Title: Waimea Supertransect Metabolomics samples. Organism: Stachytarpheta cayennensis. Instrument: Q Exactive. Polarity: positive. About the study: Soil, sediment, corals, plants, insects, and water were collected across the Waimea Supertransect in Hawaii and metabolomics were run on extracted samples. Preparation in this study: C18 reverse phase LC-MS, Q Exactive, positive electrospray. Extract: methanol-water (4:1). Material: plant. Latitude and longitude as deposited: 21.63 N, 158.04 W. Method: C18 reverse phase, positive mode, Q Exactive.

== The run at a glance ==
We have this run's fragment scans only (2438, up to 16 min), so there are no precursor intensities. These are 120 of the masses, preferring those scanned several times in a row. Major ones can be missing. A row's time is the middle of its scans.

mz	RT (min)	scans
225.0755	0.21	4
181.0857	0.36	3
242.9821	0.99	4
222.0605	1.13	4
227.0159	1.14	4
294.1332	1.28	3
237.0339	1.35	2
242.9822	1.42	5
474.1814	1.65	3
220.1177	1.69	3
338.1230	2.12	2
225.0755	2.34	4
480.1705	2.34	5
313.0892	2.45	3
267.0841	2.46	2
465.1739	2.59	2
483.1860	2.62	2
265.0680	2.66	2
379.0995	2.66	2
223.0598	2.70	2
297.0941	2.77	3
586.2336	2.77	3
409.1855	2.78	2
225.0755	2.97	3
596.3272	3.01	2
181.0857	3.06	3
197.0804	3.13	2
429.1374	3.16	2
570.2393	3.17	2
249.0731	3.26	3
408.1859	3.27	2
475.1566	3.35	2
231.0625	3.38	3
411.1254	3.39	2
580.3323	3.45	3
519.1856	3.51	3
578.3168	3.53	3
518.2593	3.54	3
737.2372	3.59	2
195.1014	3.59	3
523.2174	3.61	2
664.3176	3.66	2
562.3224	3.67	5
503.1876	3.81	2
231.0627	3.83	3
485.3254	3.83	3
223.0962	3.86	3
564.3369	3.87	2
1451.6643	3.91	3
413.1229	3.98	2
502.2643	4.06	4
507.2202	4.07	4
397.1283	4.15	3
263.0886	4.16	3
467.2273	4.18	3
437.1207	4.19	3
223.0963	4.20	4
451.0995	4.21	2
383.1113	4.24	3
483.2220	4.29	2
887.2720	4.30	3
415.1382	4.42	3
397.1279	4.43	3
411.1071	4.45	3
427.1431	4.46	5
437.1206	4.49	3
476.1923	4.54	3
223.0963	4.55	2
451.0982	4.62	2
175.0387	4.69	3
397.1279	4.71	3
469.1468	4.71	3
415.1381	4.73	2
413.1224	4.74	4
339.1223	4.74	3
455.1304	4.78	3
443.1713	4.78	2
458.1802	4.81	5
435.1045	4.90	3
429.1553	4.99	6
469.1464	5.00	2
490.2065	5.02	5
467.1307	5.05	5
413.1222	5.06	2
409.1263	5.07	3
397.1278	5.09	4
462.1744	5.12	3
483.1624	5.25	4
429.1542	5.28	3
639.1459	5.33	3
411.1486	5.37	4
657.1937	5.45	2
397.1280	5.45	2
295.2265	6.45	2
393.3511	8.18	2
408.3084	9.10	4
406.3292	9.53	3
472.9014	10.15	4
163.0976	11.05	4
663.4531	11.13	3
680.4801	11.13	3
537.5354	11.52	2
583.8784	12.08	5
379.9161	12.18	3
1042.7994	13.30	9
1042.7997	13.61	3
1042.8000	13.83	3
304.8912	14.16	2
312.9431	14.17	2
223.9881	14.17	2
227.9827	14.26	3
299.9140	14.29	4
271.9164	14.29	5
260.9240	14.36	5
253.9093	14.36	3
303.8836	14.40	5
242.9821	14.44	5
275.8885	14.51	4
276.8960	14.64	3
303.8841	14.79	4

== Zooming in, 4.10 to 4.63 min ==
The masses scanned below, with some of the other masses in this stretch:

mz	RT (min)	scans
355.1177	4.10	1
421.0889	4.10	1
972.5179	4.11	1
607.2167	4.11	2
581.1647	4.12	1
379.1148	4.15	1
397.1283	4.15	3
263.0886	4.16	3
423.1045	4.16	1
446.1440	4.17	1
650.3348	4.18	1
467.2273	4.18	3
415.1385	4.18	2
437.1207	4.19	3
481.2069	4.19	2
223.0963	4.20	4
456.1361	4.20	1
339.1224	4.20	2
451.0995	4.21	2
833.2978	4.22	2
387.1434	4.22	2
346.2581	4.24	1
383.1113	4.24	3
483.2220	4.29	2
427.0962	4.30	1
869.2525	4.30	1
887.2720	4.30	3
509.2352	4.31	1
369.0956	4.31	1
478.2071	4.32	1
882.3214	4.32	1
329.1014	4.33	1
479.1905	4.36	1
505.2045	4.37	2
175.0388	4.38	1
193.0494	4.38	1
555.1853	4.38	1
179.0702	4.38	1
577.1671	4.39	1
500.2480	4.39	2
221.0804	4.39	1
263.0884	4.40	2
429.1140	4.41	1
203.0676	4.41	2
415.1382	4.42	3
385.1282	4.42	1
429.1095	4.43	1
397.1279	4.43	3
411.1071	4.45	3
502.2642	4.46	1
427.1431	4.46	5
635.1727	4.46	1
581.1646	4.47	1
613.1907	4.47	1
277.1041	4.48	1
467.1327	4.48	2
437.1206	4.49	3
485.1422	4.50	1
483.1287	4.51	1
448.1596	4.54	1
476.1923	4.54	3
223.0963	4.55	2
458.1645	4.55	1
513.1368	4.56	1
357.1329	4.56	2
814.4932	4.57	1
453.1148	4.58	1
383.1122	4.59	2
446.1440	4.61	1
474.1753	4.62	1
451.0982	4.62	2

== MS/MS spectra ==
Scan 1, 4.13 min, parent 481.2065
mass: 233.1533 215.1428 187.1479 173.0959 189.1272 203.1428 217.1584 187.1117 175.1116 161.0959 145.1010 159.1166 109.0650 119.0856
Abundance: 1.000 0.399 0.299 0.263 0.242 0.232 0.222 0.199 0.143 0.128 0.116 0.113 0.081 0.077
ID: The ion is C24H33O10+. Confidence 0.99. Likely class: Prenol lipids.
Annotated peaks: 109.0650 = C7H9O+; 119.0856 = C9H11+; 145.1010 = C11H13+; 159.1166 = C12H15+; 161.0959 = C11H13O+; 173.0959 = C12H13O+; 175.1116 = C12H15O+; 187.1117 = C13H15O+; 187.1479 = C14H19+; 189.1272 = C13H17O+; 203.1428 = C14H19O+; 215.1428 = C15H19O+; 217.1584 = C15H21O+; 233.1533 = C15H21O2+

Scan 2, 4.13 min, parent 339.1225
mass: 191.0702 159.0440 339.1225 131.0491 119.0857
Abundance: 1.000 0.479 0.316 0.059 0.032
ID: The ion is C20H19O5+. Confidence 0.99.
Annotated peaks: 131.0491 = C9H7O+; 159.0440 = C10H7O2+; 191.0702 = C11H11O3+; 339.1225 = C20H19O5+ (precursor)

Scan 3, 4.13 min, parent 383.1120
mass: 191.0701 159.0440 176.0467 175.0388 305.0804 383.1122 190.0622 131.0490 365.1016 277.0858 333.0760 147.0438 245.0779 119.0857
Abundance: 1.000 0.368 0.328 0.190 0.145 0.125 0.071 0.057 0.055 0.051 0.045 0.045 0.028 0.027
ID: The ion is C21H19O7+. Confidence 1.00.
Annotated peaks: 131.0490 = C9H7O+; 147.0438 = C9H7O2+; 159.0440 = C10H7O2+; 175.0388 = C10H7O3+; 176.0467 = C10H8O3+•; 191.0701 = C11H11O3+; 277.0858 = C18H13O3+; 305.0804 = C19H13O4+; 333.0760 = C20H13O5+; 365.1016 = C21H17O6+; 383.1122 = C21H19O7+ (precursor)

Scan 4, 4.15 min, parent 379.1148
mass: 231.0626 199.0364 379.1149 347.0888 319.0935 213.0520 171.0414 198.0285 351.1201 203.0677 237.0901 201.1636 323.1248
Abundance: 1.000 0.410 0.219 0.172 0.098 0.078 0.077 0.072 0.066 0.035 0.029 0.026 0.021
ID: Tentative composition C20H20NaO6+. Confidence 0.53.
Annotated peaks: 171.0414 = C9H8NaO2+; 199.0364 = C10H8NaO3+; 213.0520 = C11H10NaO3+; 231.0626 = C11H12NaO4+; 319.0935 = C18H16NaO4+; 347.0888 = C19H16NaO5+; 351.1201 = C19H20NaO5+; 379.1149 = C20H20NaO6+ (precursor)

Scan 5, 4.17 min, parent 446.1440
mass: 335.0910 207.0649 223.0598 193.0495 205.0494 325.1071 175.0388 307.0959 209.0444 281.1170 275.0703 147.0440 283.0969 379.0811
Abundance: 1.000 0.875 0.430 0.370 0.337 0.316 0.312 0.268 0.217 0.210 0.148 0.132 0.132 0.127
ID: The ion is C22H24NO9+. Confidence 0.92.
Annotated peaks: 147.0440 = C9H7O2+; 175.0388 = C10H7O3+; 193.0495 = C10H9O4+; 205.0494 = C11H9O4+; 207.0649 = C11H11O4+; 209.0444 = C10H9O5+; 223.0598 = C11H11O5+; 281.1170 = C18H17O3+; 283.0969 = C17H15O4+; 307.0959 = C19H15O4+; 325.1071 = C19H17O5+; 335.0910 = C20H15O5+; 379.0811 = C21H15O7+

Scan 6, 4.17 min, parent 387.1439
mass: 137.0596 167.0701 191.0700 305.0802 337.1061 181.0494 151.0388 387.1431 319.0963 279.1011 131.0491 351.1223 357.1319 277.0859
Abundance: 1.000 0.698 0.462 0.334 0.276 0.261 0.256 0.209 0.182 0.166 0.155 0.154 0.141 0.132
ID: The ion is C21H23O7+. Confidence 1.00.
Annotated peaks: 131.0491 = C9H7O+; 137.0596 = C8H9O2+; 151.0388 = C8H7O3+; 167.0701 = C9H11O3+; 181.0494 = C9H9O4+; 191.0700 = C11H11O3+; 277.0859 = C18H13O3+; 279.1011 = C18H15O3+; 305.0802 = C19H13O4+; 319.0963 = C20H15O4+; 351.1223 = C21H19O5+; 387.1431 = C21H23O7+ (precursor)

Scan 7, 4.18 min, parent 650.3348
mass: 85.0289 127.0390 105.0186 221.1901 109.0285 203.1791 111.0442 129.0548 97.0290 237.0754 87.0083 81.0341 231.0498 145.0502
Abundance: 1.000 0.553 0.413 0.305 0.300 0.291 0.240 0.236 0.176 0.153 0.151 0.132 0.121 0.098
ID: Tentative composition C30H52NO14+. This scan alone may not settle the call. Confidence 0.62.
Annotated peaks: 81.0341 = C5H5O+; 85.0289 = C4H5O2+; 87.0083 = C3H3O3+; 97.0290 = C5H5O2+; 105.0186 = C3H5O4+; 109.0285 = C6H5O2+; 111.0442 = C6H7O2+; 127.0390 = C6H7O3+; 129.0548 = C6H9O3+; 145.0502 = C6H9O4+; 203.1791 = C15H23+; 221.1901 = C15H25O+; 231.0498 = C9H11O7+; 237.0754 = C12H13O5+

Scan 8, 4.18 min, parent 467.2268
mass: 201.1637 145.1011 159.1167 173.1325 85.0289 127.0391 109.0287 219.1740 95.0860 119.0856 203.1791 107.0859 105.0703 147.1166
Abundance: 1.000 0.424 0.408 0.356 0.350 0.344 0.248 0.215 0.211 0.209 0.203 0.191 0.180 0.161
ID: The ion is C24H35O9+. Confidence 0.99. Likely class: Prenol lipids.
Annotated peaks: 85.0289 = C4H5O2+; 95.0860 = C7H11+; 105.0703 = C8H9+; 107.0859 = C8H11+; 109.0287 = C6H5O2+; 119.0856 = C9H11+; 127.0391 = C6H7O3+; 145.1011 = C11H13+; 147.1166 = C11H15+; 159.1167 = C12H15+; 173.1325 = C13H17+; 201.1637 = C15H21+; 203.1791 = C15H23+; 219.1740 = C15H23O+

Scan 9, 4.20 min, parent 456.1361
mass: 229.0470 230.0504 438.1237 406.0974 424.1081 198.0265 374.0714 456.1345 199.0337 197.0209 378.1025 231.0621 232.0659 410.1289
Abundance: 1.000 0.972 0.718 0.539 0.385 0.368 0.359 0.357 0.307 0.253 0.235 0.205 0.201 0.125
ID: Formula only (level 4): C16H16F3N9O4, [M+H]+.
Annotated peaks: 374.0714 = C14H7F3N9O+; 378.1025 = C14H11F3N9O+; 406.0974 = C15H11F3N9O2+; 410.1289 = C15H15F3N9O2+; 424.1081 = C15H13F3N9O3+; 438.1237 = C16H15F3N9O3+; 456.1345 = C16H17F3N9O4+ (precursor)

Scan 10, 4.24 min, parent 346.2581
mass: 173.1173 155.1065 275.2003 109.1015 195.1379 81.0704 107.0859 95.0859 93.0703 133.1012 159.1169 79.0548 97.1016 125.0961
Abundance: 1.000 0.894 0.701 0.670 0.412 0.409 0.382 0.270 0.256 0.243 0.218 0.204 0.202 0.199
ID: Ion C18H36NO5+, likely [M+NH4]+ of C18H32O5; structure open. Confidence 0.99. Likely class: Fatty Acyls.
Annotated peaks: 79.0548 = C6H7+; 81.0704 = C6H9+; 93.0703 = C7H9+; 95.0859 = C7H11+; 97.1016 = C7H13+; 107.0859 = C8H11+; 109.1015 = C8H13+; 125.0961 = C8H13O+; 133.1012 = C10H13+; 155.1065 = C9H15O2+; 159.1169 = C12H15+; 173.1173 = C9H17O3+; 275.2003 = C18H27O2+

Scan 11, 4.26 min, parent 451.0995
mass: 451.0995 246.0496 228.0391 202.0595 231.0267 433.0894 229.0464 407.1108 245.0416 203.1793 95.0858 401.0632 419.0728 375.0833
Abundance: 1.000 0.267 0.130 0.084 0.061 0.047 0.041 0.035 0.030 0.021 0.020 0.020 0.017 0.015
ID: Ion C22H20NaO9+, likely [M+Na]+ of C22H20O9; structure open. Confidence 0.95.
Annotated peaks: 95.0858 = C7H11+; 202.0595 = C10H11NaO3+•; 228.0391 = C11H9NaO4+•; 229.0464 = C11H10NaO4+; 231.0267 = C10H8NaO5+; 245.0416 = C11H10NaO5+; 246.0496 = C11H11NaO5+•; 375.0833 = C20H16NaO6+; 407.1108 = C21H20NaO7+; 419.0728 = C21H16NaO8+; 433.0894 = C22H18NaO8+; 451.0995 = C22H20NaO9+ (precursor)

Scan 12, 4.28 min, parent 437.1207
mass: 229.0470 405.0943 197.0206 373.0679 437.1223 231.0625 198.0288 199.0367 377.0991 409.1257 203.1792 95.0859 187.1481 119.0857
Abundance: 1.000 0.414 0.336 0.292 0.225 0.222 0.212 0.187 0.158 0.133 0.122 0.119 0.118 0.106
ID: Ion C22H22NaO8+, likely [M+Na]+ of C22H22O8; structure open. Confidence 0.95.
Annotated peaks: 95.0859 = C7H11+; 119.0857 = C9H11+; 187.1481 = C14H19+; 197.0206 = C10H6NaO3+; 198.0288 = C10H7NaO3+•; 199.0367 = C10H8NaO3+; 229.0470 = C11H10NaO4+; 231.0625 = C11H12NaO4+; 377.0991 = C20H18NaO6+; 405.0943 = C21H18NaO7+; 409.1257 = C21H22NaO7+; 437.1223 = C22H22NaO8+ (precursor)

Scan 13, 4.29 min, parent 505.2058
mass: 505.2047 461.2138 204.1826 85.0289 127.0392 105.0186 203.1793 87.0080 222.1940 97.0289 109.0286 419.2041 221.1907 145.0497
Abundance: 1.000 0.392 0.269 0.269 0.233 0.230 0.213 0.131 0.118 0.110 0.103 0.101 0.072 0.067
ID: Ion C24H34NaO10+, likely [M+Na]+ of C24H34O10; structure open. Confidence 0.96.
Annotated peaks: 85.0289 = C4H5O2+; 87.0080 = C3H3O3+; 97.0289 = C5H5O2+; 105.0186 = C3H5O4+; 109.0286 = C6H5O2+; 127.0392 = C6H7O3+; 145.0497 = C6H9O4+; 203.1793 = C15H23+; 221.1907 = C15H25O+; 419.2041 = C21H32NaO7+; 461.2138 = C23H34NaO8+; 505.2047 = C24H34NaO10+ (precursor)

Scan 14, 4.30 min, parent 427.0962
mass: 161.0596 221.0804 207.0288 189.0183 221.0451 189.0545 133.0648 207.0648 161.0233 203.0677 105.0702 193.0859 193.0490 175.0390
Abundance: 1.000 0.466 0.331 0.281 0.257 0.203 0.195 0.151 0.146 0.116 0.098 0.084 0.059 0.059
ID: Likely calcium adduct ion: CaC14H27O10S+. Confidence 0.64.

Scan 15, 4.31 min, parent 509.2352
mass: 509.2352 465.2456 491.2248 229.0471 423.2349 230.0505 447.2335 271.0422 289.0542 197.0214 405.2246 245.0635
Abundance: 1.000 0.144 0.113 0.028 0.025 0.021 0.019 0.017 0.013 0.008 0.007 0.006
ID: Ion C24H38NaO10+, likely [M+Na]+ of C24H38O10; structure open. Confidence 0.95.
Annotated peaks: 229.0471 = C11H10NaO4+; 245.0635 = C8H14NaO7+; 271.0422 = C9H12NaO8+; 289.0542 = C9H14NaO9+; 405.2246 = C21H34NaO6+; 423.2349 = C21H36NaO7+; 465.2456 = C23H38NaO8+; 491.2248 = C24H36NaO9+; 509.2352 = C24H38NaO10+ (precursor)

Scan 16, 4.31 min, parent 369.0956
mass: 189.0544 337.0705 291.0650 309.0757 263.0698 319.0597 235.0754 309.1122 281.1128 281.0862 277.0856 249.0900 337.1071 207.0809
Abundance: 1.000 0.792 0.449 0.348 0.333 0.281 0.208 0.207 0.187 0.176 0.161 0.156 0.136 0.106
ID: Precursor loses CH4O to 337.0705, C2H4O2 to 309.0757. Tentative formulas, best first: C12H21N2O9S+, score 0.45; C20H17O7+, score 0.22; C15H18ClN4O5+, score 0.16. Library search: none.

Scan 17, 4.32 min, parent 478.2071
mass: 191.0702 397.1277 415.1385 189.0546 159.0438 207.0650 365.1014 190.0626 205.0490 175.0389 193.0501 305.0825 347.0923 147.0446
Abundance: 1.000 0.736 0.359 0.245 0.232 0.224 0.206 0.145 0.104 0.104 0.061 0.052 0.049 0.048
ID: Ion C24H32NO9+, likely [M+NH4]+ of C24H28O9; structure open. Confidence 0.81.
Annotated peaks: 147.0446 = C9H7O2+; 159.0438 = C10H7O2+; 175.0389 = C10H7O3+; 189.0546 = C11H9O3+; 190.0626 = C11H10O3+•; 191.0702 = C11H11O3+; 193.0501 = C10H9O4+; 205.0490 = C11H9O4+; 207.0650 = C11H11O4+; 347.0923 = C21H15O5+; 365.1014 = C21H17O6+; 397.1277 = C22H21O7+; 415.1385 = C22H23O8+

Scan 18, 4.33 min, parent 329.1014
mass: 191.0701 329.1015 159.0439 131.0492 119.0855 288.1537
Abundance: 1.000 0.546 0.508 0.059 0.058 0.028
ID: Tentative composition C18H17O6+. Confidence 0.81.
Annotated peaks: 119.0855 = C9H11+; 131.0492 = C9H7O+; 159.0439 = C10H7O2+; 191.0701 = C11H11O3+; 329.1015 = C18H17O6+ (precursor)

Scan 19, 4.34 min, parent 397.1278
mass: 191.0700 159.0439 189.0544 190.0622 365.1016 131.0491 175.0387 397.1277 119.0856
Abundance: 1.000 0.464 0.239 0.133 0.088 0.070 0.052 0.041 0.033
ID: The ion is C22H21O7+. Confidence 0.99.
Annotated peaks: 131.0491 = C9H7O+; 159.0439 = C10H7O2+; 175.0387 = C10H7O3+; 189.0544 = C11H9O3+; 190.0622 = C11H10O3+•; 191.0700 = C11H11O3+; 365.1016 = C21H17O6+; 397.1277 = C22H21O7+ (precursor)

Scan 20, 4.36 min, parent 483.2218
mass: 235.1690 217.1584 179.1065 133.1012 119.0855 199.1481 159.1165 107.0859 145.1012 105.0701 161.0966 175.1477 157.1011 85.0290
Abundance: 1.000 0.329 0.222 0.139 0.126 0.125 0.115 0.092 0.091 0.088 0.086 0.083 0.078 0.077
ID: The ion is C24H35O10+. Confidence 0.97. Likely class: Prenol lipids.
Annotated peaks: 85.0290 = C4H5O2+; 105.0701 = C8H9+; 107.0859 = C8H11+; 119.0855 = C9H11+; 133.1012 = C10H13+; 145.1012 = C11H13+; 157.1011 = C12H13+; 159.1165 = C12H15+; 161.0966 = C11H13O+; 175.1477 = C13H19+; 179.1065 = C11H15O2+; 199.1481 = C15H19+; 217.1584 = C15H21O+; 235.1690 = C15H23O2+

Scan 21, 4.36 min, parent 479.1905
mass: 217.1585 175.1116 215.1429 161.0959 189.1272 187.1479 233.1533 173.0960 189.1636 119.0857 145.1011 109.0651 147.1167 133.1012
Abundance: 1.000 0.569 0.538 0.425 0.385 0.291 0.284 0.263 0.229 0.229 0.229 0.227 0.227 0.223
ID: Tentative composition C24H31O10+. This ion alone may not settle the call. Confidence 0.50.
Annotated peaks: 109.0651 = C7H9O+; 119.0857 = C9H11+; 133.1012 = C10H13+; 145.1011 = C11H13+; 147.1167 = C11H15+; 161.0959 = C11H13O+; 173.0960 = C12H13O+; 175.1116 = C12H15O+; 187.1479 = C14H19+; 189.1272 = C13H17O+; 189.1636 = C14H21+; 215.1429 = C15H19O+; 217.1585 = C15H21O+; 233.1533 = C15H21O2+

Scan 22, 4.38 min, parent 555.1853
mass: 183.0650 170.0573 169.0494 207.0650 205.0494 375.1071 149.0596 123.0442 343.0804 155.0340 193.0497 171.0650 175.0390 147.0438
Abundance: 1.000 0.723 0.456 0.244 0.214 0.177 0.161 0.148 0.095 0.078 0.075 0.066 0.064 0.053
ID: Level 4: C29H30O11 | [M+H]+.
Annotated peaks: 123.0442 = C7H7O2+; 147.0438 = C9H7O2+; 149.0596 = C9H9O2+; 155.0340 = C7H7O4+; 169.0494 = C8H9O4+; 170.0573 = C8H10O4+•; 171.0650 = C8H11O4+; 175.0390 = C10H7O3+; 183.0650 = C9H11O4+; 193.0497 = C10H9O4+; 205.0494 = C11H9O4+; 207.0650 = C11H11O4+; 343.0804 = C18H15O7+; 375.1071 = C19H19O8+

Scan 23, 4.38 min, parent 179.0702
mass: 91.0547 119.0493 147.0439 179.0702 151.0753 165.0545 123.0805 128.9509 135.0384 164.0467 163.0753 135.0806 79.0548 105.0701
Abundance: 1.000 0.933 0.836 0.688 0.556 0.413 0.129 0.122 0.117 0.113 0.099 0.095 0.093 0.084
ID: Level 3: related to the [M+H-H2O]+ ion of IsoFerulic acid, COc1ccc(C=CC(=O)O)cc1O, with +H2 (+2.0157 Da). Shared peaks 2, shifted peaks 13. Ion formula C10H11O3+. Suggests two more hydrogens (a reduced form). The link is tentative.
Annotated peaks: 79.0548 = C6H7+; 91.0547 = C7H7+; 105.0701 = C8H9+; 119.0493 = C8H7O+; 123.0805 = C8H11O+; 147.0439 = C9H7O2+; 151.0753 = C9H11O2+; 164.0467 = C9H8O3+•; 165.0545 = C9H9O3+; 179.0702 = C10H11O3+ (precursor)

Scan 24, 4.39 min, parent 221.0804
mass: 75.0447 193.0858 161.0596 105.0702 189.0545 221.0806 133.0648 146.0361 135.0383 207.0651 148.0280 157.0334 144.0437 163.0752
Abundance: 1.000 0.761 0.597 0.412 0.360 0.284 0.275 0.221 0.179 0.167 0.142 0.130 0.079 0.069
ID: The ion is C12H13O4+. Confidence 1.00.
Annotated peaks: 75.0447 = C3H7O2+; 105.0702 = C8H9+; 133.0648 = C9H9O+; 146.0361 = C9H6O2+•; 161.0596 = C10H9O2+; 163.0752 = C10H11O2+; 189.0545 = C11H9O3+; 193.0858 = C11H13O3+; 207.0651 = C11H11O4+; 221.0806 = C12H13O4+ (precursor)

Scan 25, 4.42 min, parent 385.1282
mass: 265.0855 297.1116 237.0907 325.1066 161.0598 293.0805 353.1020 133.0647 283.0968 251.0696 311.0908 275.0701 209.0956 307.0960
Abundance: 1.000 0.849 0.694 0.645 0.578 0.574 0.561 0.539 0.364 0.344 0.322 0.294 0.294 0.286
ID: The ion is C21H21O7+. Confidence 0.99.
Annotated peaks: 133.0647 = C9H9O+; 161.0598 = C10H9O2+; 209.0956 = C15H13O+; 237.0907 = C16H13O2+; 251.0696 = C16H11O3+; 265.0855 = C17H13O3+; 275.0701 = C18H11O3+; 283.0968 = C17H15O4+; 293.0805 = C18H13O4+; 297.1116 = C18H17O4+; 307.0960 = C19H15O4+; 311.0908 = C18H15O5+; 325.1066 = C19H17O5+; 353.1020 = C20H17O6+

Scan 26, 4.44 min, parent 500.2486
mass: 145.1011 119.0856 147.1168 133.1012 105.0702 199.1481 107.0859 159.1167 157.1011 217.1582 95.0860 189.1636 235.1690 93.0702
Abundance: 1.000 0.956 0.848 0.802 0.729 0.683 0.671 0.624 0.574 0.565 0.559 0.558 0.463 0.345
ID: Comes out with scan 13, and together they fit one molecule, C24H34O10, as [M+Na]+ there and [M+NH4]+ here. The ion is then C24H38NO10+.
Annotated peaks: 93.0702 = C7H9+; 95.0860 = C7H11+; 105.0702 = C8H9+; 107.0859 = C8H11+; 119.0856 = C9H11+; 133.1012 = C10H13+; 145.1011 = C11H13+; 147.1168 = C11H15+; 157.1011 = C12H13+; 159.1167 = C12H15+; 189.1636 = C14H21+; 199.1481 = C15H19+; 217.1582 = C15H21O+; 235.1690 = C15H23O2+

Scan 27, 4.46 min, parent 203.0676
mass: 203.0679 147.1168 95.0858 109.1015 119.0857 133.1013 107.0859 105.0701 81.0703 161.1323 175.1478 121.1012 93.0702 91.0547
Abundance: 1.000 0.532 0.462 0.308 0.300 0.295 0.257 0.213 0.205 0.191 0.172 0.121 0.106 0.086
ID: The ion is C10H12NaO3+.

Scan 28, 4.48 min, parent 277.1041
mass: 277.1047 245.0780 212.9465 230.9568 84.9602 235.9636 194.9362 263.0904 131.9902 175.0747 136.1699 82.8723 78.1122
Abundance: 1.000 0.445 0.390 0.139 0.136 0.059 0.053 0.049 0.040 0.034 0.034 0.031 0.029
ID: Ion C13H18NaO5+, likely [M+Na]+ of C13H18O5; structure open.

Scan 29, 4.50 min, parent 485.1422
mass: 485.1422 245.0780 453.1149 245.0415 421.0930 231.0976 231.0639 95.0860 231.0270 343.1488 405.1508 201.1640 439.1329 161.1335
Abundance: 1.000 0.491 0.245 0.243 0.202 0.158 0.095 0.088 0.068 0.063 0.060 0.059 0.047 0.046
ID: Ion C23H26NaO10+, likely [M+Na]+ of C23H26O10; structure open. Confidence 0.88.
Annotated peaks: 95.0860 = C7H11+; 161.1335 = C12H17+; 201.1640 = C15H21+; 231.0270 = C10H8NaO5+; 231.0639 = C11H12NaO4+; 245.0415 = C11H10NaO5+; 245.0780 = C12H14NaO4+; 453.1149 = C22H22NaO9+; 485.1422 = C23H26NaO10+ (precursor)

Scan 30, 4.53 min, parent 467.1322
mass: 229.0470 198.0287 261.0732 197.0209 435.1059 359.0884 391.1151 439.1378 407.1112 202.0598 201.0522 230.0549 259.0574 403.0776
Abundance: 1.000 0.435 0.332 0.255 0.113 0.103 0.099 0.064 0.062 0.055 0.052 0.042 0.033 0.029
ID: Tentative composition C23H24NaO9+. This ion alone may not settle the call. Confidence 0.73.
Annotated peaks: 197.0209 = C10H6NaO3+; 198.0287 = C10H7NaO3+•; 201.0522 = C10H10NaO3+; 229.0470 = C11H10NaO4+; 261.0732 = C12H14NaO5+; 359.0884 = C20H16NaO5+; 391.1151 = C21H20NaO6+; 407.1112 = C21H20NaO7+; 435.1059 = C22H20NaO8+; 439.1378 = C22H24NaO8+

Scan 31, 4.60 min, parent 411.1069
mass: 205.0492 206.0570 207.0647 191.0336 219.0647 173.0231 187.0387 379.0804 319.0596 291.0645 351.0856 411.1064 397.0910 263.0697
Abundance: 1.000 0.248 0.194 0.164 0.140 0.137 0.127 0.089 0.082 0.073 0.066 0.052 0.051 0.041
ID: Tentative composition C22H19O8+. Confidence 0.52.
Annotated peaks: 187.0387 = C11H7O3+; 191.0336 = C10H7O4+; 205.0492 = C11H9O4+; 206.0570 = C11H10O4+•; 207.0647 = C11H11O4+; 219.0647 = C12H11O4+; 263.0697 = C17H11O3+; 291.0645 = C18H11O4+; 319.0596 = C19H11O5+; 351.0856 = C20H15O6+; 379.0804 = C21H15O7+; 397.0910 = C21H17O8+; 411.1064 = C22H19O8+ (precursor)

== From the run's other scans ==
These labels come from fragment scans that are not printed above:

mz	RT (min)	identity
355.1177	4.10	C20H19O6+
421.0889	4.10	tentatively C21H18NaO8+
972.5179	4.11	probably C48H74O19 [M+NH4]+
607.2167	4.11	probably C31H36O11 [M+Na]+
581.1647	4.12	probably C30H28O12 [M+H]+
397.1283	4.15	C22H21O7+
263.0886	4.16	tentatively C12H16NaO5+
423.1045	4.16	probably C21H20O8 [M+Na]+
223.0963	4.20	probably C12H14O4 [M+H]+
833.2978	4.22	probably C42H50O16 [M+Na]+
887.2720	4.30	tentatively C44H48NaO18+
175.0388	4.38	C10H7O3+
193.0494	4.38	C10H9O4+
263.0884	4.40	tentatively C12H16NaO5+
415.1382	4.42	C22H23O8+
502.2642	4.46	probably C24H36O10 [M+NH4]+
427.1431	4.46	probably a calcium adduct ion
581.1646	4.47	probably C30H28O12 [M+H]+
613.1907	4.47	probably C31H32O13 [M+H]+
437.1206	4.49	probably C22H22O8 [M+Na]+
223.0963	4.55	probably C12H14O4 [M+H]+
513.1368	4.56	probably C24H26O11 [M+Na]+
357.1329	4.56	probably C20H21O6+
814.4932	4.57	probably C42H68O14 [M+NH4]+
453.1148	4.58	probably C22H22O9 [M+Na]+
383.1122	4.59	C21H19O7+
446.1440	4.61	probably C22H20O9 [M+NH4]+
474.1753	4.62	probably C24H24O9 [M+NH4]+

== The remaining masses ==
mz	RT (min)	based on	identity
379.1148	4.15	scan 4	tentatively C20H20NaO6+
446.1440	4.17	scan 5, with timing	probably [M+NH4]+ of the molecule that gives 451.0995 (C22H20O9)
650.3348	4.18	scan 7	tentatively C30H52NO14+
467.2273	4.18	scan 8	C24H35O9+
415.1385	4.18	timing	probably [M+H]+ of the molecule that gives 437.1207 (C22H22O8)
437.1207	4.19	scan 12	probably C22H22O8 [M+Na]+
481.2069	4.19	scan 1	C24H33O10+
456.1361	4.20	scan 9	probably C16H16F3N9O4 [M+H]+
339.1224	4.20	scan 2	C20H19O5+
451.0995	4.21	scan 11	probably C22H20O9 [M+Na]+
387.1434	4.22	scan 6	C21H23O7+
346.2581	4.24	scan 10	probably C18H32O5 [M+NH4]+
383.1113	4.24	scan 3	C21H19O7+
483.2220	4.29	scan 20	C24H35O10+
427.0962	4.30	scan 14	probably a calcium adduct ion
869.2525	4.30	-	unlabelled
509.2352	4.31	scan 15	probably C24H38O10 [M+Na]+
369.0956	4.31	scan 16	unlabelled
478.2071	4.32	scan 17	probably C24H28O9 [M+NH4]+
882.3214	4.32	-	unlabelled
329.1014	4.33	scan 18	tentatively C18H17O6+
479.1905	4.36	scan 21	tentatively C24H31O10+
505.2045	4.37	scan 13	probably C24H34O10 [M+Na]+
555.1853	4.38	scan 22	probably C29H30O11 [M+H]+
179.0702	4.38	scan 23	C10H11O3+
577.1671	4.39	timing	probably [M+Na]+ of the molecule that gives 555.1853 (C29H30O11)
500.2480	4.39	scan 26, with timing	probably [M+NH4]+ of the molecule that gives 505.2045 (C24H34O10)
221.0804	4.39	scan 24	C12H13O4+
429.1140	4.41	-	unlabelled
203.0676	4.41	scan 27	probably C10H12NaO3+
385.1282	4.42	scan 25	C21H21O7+
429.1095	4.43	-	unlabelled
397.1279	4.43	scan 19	C22H21O7+
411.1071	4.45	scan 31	tentatively C22H19O8+
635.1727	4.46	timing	probably [M+Na]+ of the molecule that gives 613.1907 (C31H32O13)
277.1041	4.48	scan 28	probably C13H18O5 [M+Na]+
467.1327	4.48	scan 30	tentatively C23H24NaO9+
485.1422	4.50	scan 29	probably C23H26O10 [M+Na]+
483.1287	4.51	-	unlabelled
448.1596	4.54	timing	probably [M+NH4]+ of the molecule that gives 453.1148 (C22H22O9)
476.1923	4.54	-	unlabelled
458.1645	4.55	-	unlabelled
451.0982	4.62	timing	probably [M+Na]+ of the molecule that gives 446.1440 (C22H20O9)

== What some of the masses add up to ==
- At 4.19 min, 2 masses probably come from one molecule, C22H22O8: 437.1207 [M+Na]+ and 415.1385 [M+H]+.
- At 4.21 min, 2 masses probably come from one molecule, C22H20O9: 451.0995 [M+Na]+ and 446.1440 [M+NH4]+.
- At 4.37 min, 2 masses probably come from one molecule, C24H34O10: 505.2045 [M+Na]+ and 500.2480 [M+NH4]+.
- At 4.38 min, 2 masses probably come from one molecule, C29H30O11: 555.1853 [M+H]+ and 577.1671 [M+Na]+.
- At 4.47 min, 2 masses probably come from one molecule, C31H32O13: 613.1907 [M+H]+ and 635.1727 [M+Na]+.
- At 4.58 min, 2 masses probably come from one molecule, C22H22O9: 453.1148 [M+Na]+ and 448.1596 [M+NH4]+.
- At 4.61 min, 2 masses probably come from one molecule, C22H20O9: 446.1440 [M+NH4]+ and 451.0982 [M+Na]+.